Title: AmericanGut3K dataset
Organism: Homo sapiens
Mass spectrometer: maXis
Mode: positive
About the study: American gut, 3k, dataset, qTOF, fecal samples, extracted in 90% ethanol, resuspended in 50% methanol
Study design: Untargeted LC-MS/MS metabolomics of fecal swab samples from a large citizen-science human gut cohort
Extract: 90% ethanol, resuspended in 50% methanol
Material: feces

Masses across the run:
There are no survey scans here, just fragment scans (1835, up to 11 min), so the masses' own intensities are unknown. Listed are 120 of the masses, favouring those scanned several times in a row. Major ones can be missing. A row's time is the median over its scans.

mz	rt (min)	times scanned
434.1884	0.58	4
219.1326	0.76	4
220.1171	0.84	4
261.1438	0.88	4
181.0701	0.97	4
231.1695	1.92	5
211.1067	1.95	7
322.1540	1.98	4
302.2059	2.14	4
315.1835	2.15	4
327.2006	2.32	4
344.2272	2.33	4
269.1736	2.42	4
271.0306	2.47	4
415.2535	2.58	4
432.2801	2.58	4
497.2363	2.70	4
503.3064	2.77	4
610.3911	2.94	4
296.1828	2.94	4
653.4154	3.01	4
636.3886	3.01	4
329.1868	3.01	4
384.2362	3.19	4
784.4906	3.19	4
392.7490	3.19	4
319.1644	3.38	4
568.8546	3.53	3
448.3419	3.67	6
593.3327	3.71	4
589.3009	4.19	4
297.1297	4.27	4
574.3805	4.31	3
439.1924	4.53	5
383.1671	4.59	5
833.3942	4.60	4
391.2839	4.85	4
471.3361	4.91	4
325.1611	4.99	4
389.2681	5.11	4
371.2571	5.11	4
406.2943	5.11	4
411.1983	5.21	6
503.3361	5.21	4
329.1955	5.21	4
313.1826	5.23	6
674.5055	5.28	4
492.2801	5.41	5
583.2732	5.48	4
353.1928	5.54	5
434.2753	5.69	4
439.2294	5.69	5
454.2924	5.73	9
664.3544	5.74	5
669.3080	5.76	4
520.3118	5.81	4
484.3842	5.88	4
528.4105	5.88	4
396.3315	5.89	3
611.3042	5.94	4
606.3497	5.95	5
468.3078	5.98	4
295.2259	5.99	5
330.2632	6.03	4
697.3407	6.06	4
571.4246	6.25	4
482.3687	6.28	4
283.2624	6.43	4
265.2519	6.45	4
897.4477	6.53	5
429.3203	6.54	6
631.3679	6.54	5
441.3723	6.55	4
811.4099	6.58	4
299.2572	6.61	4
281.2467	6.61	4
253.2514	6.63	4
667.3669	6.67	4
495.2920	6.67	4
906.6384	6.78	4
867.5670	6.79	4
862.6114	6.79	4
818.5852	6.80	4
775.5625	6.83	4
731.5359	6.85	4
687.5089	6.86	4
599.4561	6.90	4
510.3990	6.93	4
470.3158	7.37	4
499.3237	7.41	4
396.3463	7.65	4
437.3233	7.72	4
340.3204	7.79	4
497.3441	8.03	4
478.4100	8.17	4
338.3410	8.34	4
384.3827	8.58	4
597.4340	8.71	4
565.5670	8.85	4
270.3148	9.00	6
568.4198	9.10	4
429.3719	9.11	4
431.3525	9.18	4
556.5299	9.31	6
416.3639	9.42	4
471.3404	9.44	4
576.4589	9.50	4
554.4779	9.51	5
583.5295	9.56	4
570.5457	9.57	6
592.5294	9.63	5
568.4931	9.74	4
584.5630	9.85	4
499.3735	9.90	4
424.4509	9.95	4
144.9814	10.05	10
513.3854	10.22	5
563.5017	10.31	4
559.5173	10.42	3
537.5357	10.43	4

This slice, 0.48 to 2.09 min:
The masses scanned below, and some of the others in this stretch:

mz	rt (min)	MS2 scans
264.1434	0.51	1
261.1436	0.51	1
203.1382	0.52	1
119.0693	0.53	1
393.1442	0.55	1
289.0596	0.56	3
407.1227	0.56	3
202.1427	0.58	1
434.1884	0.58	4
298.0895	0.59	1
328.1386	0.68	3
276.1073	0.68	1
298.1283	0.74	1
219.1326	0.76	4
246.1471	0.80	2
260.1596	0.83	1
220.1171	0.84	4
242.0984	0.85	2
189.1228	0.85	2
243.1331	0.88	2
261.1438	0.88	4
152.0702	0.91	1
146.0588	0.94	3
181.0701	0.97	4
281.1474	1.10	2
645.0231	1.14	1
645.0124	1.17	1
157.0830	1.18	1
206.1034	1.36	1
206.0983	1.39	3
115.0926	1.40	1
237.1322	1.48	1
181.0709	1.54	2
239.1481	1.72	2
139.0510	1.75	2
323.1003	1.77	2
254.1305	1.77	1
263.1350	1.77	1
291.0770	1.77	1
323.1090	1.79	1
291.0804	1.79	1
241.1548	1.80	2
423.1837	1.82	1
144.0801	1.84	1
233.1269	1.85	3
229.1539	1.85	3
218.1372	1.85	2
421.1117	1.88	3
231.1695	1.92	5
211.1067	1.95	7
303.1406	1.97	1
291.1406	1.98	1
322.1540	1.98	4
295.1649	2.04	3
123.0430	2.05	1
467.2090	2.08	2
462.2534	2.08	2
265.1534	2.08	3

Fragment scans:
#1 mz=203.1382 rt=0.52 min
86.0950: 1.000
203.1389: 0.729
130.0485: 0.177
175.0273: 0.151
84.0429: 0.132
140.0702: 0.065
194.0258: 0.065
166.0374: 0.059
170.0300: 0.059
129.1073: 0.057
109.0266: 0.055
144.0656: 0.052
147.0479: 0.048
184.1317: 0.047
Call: Ion formula C9H19N2O3+; adduct and structure open. A better scan would help confirm this.

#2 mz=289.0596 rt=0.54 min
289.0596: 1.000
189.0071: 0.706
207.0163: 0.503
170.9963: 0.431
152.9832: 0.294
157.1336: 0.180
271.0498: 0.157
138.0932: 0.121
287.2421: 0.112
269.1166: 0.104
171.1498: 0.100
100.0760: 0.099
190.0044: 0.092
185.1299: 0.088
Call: Precursor loses H2O to 271.0498. Small ions: 100.0760 C5H10NO+.

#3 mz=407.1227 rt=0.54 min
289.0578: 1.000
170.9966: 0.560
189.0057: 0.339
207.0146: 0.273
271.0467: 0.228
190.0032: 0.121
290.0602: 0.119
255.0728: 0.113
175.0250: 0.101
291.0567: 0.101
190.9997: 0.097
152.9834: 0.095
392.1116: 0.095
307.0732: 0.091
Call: Ranked ion formulas (unconfirmed): C14H23N4O8S+, score 0.09.

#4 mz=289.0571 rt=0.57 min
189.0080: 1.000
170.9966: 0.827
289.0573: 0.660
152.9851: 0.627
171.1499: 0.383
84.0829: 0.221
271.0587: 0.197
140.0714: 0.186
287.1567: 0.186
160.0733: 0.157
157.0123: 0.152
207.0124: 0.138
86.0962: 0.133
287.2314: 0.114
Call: Small ions: 86.0962 C5H12N+.

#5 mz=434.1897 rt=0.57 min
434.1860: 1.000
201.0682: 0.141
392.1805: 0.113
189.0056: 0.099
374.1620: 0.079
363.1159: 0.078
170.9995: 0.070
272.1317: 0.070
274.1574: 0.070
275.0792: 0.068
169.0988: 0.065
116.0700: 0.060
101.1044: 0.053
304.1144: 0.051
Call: Tentative composition C25H28N3O2S+. A better scan would help confirm this.

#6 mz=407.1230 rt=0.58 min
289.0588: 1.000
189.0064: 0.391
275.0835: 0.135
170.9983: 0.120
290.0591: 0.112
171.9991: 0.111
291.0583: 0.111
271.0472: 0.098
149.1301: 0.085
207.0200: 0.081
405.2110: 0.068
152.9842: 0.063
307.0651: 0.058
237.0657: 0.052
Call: Ranked ion formulas (unconfirmed): C14H23N4O8S+, score 0.14.

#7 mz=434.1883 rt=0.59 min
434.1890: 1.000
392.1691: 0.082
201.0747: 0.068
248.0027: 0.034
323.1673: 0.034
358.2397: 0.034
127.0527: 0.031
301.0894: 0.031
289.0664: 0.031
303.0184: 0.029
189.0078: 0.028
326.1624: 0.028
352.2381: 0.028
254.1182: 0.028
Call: Tentative composition C25H28N3O2S+. A better scan would help confirm this.

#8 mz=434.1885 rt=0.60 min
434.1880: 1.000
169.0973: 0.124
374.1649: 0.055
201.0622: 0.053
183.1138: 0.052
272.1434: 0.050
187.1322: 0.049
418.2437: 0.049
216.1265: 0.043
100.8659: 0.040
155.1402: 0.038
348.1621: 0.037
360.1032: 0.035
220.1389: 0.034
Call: Tentative composition C25H28N3O2S+. A better scan would help confirm this.

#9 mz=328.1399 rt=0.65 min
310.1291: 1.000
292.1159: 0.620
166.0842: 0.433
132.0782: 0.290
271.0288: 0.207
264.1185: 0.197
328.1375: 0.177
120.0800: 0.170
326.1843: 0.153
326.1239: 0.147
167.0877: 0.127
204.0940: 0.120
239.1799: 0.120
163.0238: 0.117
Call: C15H22NO7+; most likely C15H21NO7 as [M+H]+. No structure assigned. (p = 0.91). Class: Carboxylic acids and derivatives. A better scan would help confirm this.
Peak formulas, by exact mass:
120.0800 C8H10N+
163.0238 C5H7O6+
292.1159 C15H18NO5+ (2 H2O lost)
310.1291 C15H20NO6+ (H2O lost)
328.1375 C15H22NO7+ (precursor)

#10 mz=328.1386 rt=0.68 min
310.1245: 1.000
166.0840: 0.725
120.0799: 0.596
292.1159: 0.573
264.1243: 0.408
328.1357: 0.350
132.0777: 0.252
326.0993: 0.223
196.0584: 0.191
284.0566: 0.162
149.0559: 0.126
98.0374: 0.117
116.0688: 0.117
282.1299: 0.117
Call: Ion formula C15H22NO7+; adduct and structure open. A better scan would help confirm this.

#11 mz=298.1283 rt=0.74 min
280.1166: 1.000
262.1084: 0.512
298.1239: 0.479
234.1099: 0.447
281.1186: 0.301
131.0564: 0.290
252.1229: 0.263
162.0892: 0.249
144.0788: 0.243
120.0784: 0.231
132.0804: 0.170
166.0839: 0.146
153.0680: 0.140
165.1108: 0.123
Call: C14H20NO6+; most likely C14H19NO6 as [M+H]+. No structure assigned. (p = 0.92).
Peak formulas, by exact mass:
132.0804 C9H10N+
252.1229 C13H18NO4+ (CH2O2 lost)
262.1084 C14H16NO4+ (2 H2O lost)
280.1166 C14H18NO5+ (H2O lost)

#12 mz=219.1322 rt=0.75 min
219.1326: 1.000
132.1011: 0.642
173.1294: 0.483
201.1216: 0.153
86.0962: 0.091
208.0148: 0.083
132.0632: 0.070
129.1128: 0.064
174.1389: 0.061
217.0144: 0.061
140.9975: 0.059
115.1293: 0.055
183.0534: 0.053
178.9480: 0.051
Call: Ion formula C9H19N2O4+; adduct and structure open. A better scan would help confirm this.

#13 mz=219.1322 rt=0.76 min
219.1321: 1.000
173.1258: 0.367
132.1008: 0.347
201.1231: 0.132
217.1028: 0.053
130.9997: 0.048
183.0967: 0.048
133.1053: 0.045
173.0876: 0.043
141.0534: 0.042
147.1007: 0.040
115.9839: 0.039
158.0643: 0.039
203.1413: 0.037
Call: Tentative composition C9H19N2O4+. A better scan would help confirm this.

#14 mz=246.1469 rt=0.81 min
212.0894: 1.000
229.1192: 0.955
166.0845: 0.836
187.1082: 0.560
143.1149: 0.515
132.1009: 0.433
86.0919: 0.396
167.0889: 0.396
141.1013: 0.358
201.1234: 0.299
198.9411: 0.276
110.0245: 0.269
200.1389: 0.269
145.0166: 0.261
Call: Precursor loses NH3 to 229.1192.

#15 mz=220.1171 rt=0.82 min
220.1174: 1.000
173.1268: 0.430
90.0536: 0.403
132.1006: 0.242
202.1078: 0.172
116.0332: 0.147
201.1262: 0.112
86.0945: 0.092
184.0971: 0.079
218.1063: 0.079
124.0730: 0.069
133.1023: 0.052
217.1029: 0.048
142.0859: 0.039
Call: C9H18NO5+; most likely C9H17NO5 as [M+H]+. No structure assigned.

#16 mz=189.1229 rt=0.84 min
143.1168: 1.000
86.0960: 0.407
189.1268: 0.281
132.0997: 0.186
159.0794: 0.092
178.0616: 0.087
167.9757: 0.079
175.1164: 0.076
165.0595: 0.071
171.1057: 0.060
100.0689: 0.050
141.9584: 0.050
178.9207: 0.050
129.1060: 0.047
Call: Likely Gly-Leu, CC(C)CC(NC(=O)CN)C(=O)O or a close isomer (C8H16N2O3, [M+H]+). (p = 0.76). Class: Carboxylic acids and derivatives. A better scan would help confirm this.
Peak formulas, by exact mass:
86.0960 C5H12N+
143.1168 C7H15N2O+ (CH2O2 lost)

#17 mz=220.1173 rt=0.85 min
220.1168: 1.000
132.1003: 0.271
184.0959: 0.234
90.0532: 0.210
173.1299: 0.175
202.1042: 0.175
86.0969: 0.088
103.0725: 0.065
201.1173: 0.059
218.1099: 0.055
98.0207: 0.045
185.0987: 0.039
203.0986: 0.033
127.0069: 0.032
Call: Ion formula C9H18NO5+; adduct and structure open.

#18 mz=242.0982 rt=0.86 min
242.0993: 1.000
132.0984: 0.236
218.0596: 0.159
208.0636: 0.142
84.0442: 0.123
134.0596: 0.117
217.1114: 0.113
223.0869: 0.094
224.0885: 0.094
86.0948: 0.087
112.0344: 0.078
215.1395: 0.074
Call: Elutes with scan 15, and the two masses fit one molecule, C9H17NO5, as [M+H]+ there and [M+Na]+ here. So this ion is probably C9H17NNaO5+.

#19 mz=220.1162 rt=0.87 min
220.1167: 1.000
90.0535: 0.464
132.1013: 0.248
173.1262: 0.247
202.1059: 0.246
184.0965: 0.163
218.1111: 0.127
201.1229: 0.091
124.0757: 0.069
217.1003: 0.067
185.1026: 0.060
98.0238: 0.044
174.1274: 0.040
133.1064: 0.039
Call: Ion formula C9H18NO5+; adduct and structure open. A better scan would help confirm this.

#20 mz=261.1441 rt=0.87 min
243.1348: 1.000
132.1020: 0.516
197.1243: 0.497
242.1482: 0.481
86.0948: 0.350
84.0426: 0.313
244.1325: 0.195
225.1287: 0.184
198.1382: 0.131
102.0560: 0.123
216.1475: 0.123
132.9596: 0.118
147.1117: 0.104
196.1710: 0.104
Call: Ion formula C11H21N2O5+; adduct and structure open. A better scan would help confirm this.

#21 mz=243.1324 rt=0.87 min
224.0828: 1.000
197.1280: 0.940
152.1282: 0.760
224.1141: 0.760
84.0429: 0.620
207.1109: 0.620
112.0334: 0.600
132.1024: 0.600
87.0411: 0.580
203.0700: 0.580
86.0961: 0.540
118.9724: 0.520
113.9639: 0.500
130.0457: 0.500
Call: Tentative composition C11H19N2O4+. A better scan would help confirm this.

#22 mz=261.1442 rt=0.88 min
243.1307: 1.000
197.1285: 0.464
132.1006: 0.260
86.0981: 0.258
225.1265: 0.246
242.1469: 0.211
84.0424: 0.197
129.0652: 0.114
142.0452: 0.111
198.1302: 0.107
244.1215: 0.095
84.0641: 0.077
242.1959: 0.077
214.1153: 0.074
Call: Ion formula C11H21N2O5+; adduct and structure open. A better scan would help confirm this.

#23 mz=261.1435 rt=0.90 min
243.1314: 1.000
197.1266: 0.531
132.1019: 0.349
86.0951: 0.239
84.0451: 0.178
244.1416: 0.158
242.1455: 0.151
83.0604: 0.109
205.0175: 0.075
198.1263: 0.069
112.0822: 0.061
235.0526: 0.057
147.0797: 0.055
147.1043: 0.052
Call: Ion formula C11H21N2O5+; adduct and structure open. A better scan would help confirm this.

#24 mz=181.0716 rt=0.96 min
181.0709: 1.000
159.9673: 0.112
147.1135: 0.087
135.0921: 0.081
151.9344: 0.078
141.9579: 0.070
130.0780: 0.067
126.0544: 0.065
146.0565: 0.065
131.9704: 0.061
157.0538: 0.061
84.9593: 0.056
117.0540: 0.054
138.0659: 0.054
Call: Tentative composition C7H9N4O2+. A better scan would help confirm this.

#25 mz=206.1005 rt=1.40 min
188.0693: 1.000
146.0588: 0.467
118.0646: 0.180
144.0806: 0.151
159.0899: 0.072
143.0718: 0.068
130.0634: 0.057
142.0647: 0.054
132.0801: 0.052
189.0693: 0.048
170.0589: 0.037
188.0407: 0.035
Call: Small ions: 144.0806 C10H10N+, 132.0801 C9H10N+, 118.0646 C8H8N+.

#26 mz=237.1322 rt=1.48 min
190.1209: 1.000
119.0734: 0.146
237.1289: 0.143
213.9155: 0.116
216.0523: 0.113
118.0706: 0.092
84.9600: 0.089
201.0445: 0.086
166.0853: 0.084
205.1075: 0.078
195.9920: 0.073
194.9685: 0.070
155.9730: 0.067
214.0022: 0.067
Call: No annotation.

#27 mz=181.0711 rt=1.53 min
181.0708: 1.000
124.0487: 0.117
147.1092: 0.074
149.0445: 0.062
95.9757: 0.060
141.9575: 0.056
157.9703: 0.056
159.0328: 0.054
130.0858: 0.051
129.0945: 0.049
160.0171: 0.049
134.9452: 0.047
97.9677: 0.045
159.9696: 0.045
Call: Ion formula C7H9N4O2+; adduct and structure open. A better scan would help confirm this.

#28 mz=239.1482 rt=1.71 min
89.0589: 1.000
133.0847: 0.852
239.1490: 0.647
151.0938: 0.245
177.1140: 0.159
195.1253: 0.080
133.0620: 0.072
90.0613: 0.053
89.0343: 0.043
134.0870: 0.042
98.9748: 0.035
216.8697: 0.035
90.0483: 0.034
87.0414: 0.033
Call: Likely pentaethylene glycol, OCCOCCOCCOCCOCCO (C10H22O6, [M+H]+). (p = 0.74). Class: Organooxygen compounds. A better scan would help confirm this.
Peak formulas, by exact mass:
89.0589 C4H9O2+ (*CCOCCO)
133.0847 C6H13O3+ (*CCOCCOCCO)
239.1490 C10H23O6+ (precursor)
Chance of each structure for C10H22O6 [M+H]+:
pentaethylene glycol, OCCOCCOCCOCCOCCO: 0.74
none of these: 0.26

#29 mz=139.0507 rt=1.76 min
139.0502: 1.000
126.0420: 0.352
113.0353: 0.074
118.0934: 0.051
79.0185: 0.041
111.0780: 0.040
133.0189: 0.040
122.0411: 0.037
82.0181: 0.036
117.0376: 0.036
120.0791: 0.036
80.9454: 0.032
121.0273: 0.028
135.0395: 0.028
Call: C6H7N2O2+; most likely C6H6N2O2 as [M+H]+. No structure assigned. A better scan would help confirm this. (p = 0.86).
Peak formulas, by exact mass:
79.0185 C5H3O+ (CH4N2O lost)
113.0353 C4H5N2O2+ (C2H2 lost)
126.0420 C5H6N2O2+•
139.0502 C6H7N2O2+ (precursor)
Chance of each structure for C6H6N2O2 [M+H]+:
3-Nitroaniline, Nc1cccc([N+](=O)[O-])c1: 0.10
6-diazo-5-hydroxycyclohex-2-en-1-one, [N-]=[N+]=C1C(=O)C=CCC1O: 0.04
none of these: 0.86

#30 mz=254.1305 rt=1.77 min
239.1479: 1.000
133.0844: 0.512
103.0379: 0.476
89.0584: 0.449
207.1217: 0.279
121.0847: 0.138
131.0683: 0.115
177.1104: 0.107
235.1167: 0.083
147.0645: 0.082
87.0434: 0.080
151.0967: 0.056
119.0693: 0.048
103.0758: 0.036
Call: Not annotated.

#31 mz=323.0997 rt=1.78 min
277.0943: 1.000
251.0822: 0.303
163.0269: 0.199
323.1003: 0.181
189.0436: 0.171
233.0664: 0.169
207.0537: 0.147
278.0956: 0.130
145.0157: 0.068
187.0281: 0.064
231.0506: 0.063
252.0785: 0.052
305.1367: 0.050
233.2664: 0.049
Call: Likely metal adduct ion. (p = 0.51)

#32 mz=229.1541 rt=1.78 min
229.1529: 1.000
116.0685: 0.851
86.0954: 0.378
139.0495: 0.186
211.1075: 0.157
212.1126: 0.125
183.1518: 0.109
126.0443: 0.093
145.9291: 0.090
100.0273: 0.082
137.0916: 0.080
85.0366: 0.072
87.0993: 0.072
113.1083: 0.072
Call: C11H21N2O3+; most likely C11H20N2O3 as [M+H]+. No structure assigned.

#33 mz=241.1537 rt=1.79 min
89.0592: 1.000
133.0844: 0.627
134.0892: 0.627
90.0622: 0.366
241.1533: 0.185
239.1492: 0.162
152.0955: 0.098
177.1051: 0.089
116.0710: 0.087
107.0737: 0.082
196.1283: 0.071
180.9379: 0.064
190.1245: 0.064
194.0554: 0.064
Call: Small ions: 116.0710 C5H10NO2+, 89.0592 C4H9O2+. Possible markers: 89.0592 (polyethylene glycol unit).

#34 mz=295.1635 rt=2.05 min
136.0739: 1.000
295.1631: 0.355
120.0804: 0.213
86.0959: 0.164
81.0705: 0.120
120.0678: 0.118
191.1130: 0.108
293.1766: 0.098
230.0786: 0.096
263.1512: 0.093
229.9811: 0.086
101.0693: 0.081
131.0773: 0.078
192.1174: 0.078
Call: Ion formula C15H23N2O4+; adduct and structure open. A better scan would help confirm this.

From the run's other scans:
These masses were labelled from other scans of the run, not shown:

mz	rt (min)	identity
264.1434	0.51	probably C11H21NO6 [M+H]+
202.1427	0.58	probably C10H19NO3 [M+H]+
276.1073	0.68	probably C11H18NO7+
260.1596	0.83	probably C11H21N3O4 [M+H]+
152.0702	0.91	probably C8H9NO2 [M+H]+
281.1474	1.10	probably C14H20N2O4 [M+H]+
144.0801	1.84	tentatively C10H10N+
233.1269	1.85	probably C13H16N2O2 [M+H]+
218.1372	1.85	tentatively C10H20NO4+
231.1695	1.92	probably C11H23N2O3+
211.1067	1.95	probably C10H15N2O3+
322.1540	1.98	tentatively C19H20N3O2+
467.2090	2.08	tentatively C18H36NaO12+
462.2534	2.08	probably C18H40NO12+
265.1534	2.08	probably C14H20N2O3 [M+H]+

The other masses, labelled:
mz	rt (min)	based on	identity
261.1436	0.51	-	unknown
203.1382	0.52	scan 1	probably C9H19N2O3+
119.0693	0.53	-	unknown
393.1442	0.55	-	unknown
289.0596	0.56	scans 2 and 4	unknown
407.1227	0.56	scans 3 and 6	unknown
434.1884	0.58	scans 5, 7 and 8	tentatively C25H28N3O2S+
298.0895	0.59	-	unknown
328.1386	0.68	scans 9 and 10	probably C15H21NO7 [M+H]+
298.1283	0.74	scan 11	probably C14H19NO6 [M+H]+
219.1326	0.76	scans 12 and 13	probably C9H19N2O4+
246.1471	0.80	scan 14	unknown
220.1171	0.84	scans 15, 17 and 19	probably C9H17NO5 [M+H]+
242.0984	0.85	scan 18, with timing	probably [M+Na]+ of the molecule that gives 220.1171 (C9H17NO5)
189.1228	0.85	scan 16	likely Gly-Leu or an isomer, C8H16N2O3 [M+H]+
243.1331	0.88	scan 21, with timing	probably [M+H-NH3]+ of the molecule that gives 260.1596 (C11H21N3O4)
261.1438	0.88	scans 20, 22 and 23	probably C11H21N2O5+
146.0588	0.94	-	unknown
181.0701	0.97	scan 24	tentatively C7H9N4O2+
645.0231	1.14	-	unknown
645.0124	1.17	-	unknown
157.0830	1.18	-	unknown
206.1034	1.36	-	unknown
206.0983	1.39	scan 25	unknown
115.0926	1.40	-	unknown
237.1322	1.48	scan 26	unknown
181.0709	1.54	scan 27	probably C7H9N4O2+
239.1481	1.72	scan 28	likely pentaethylene glycol, C10H22O6 [M+H]+, usually a lab contaminant
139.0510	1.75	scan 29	probably C6H6N2O2 [M+H]+
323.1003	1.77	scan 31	probably a metal adduct ion
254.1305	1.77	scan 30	unknown
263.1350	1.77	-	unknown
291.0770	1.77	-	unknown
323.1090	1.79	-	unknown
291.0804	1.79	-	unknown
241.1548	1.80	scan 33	unknown
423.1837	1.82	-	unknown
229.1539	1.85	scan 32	probably C11H20N2O3 [M+H]+
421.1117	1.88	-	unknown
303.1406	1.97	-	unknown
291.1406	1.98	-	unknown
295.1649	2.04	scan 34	probably C15H23N2O4+
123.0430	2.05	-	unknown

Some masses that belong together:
- At 0.83 min, 2 masses probably come from one molecule, C11H21N3O4: 260.1596 [M+H]+ and 243.1331 [M+H-NH3]+.
- At 0.84 min, 2 masses probably come from one molecule, C9H17NO5: 220.1171 [M+H]+ and 242.0984 [M+Na]+.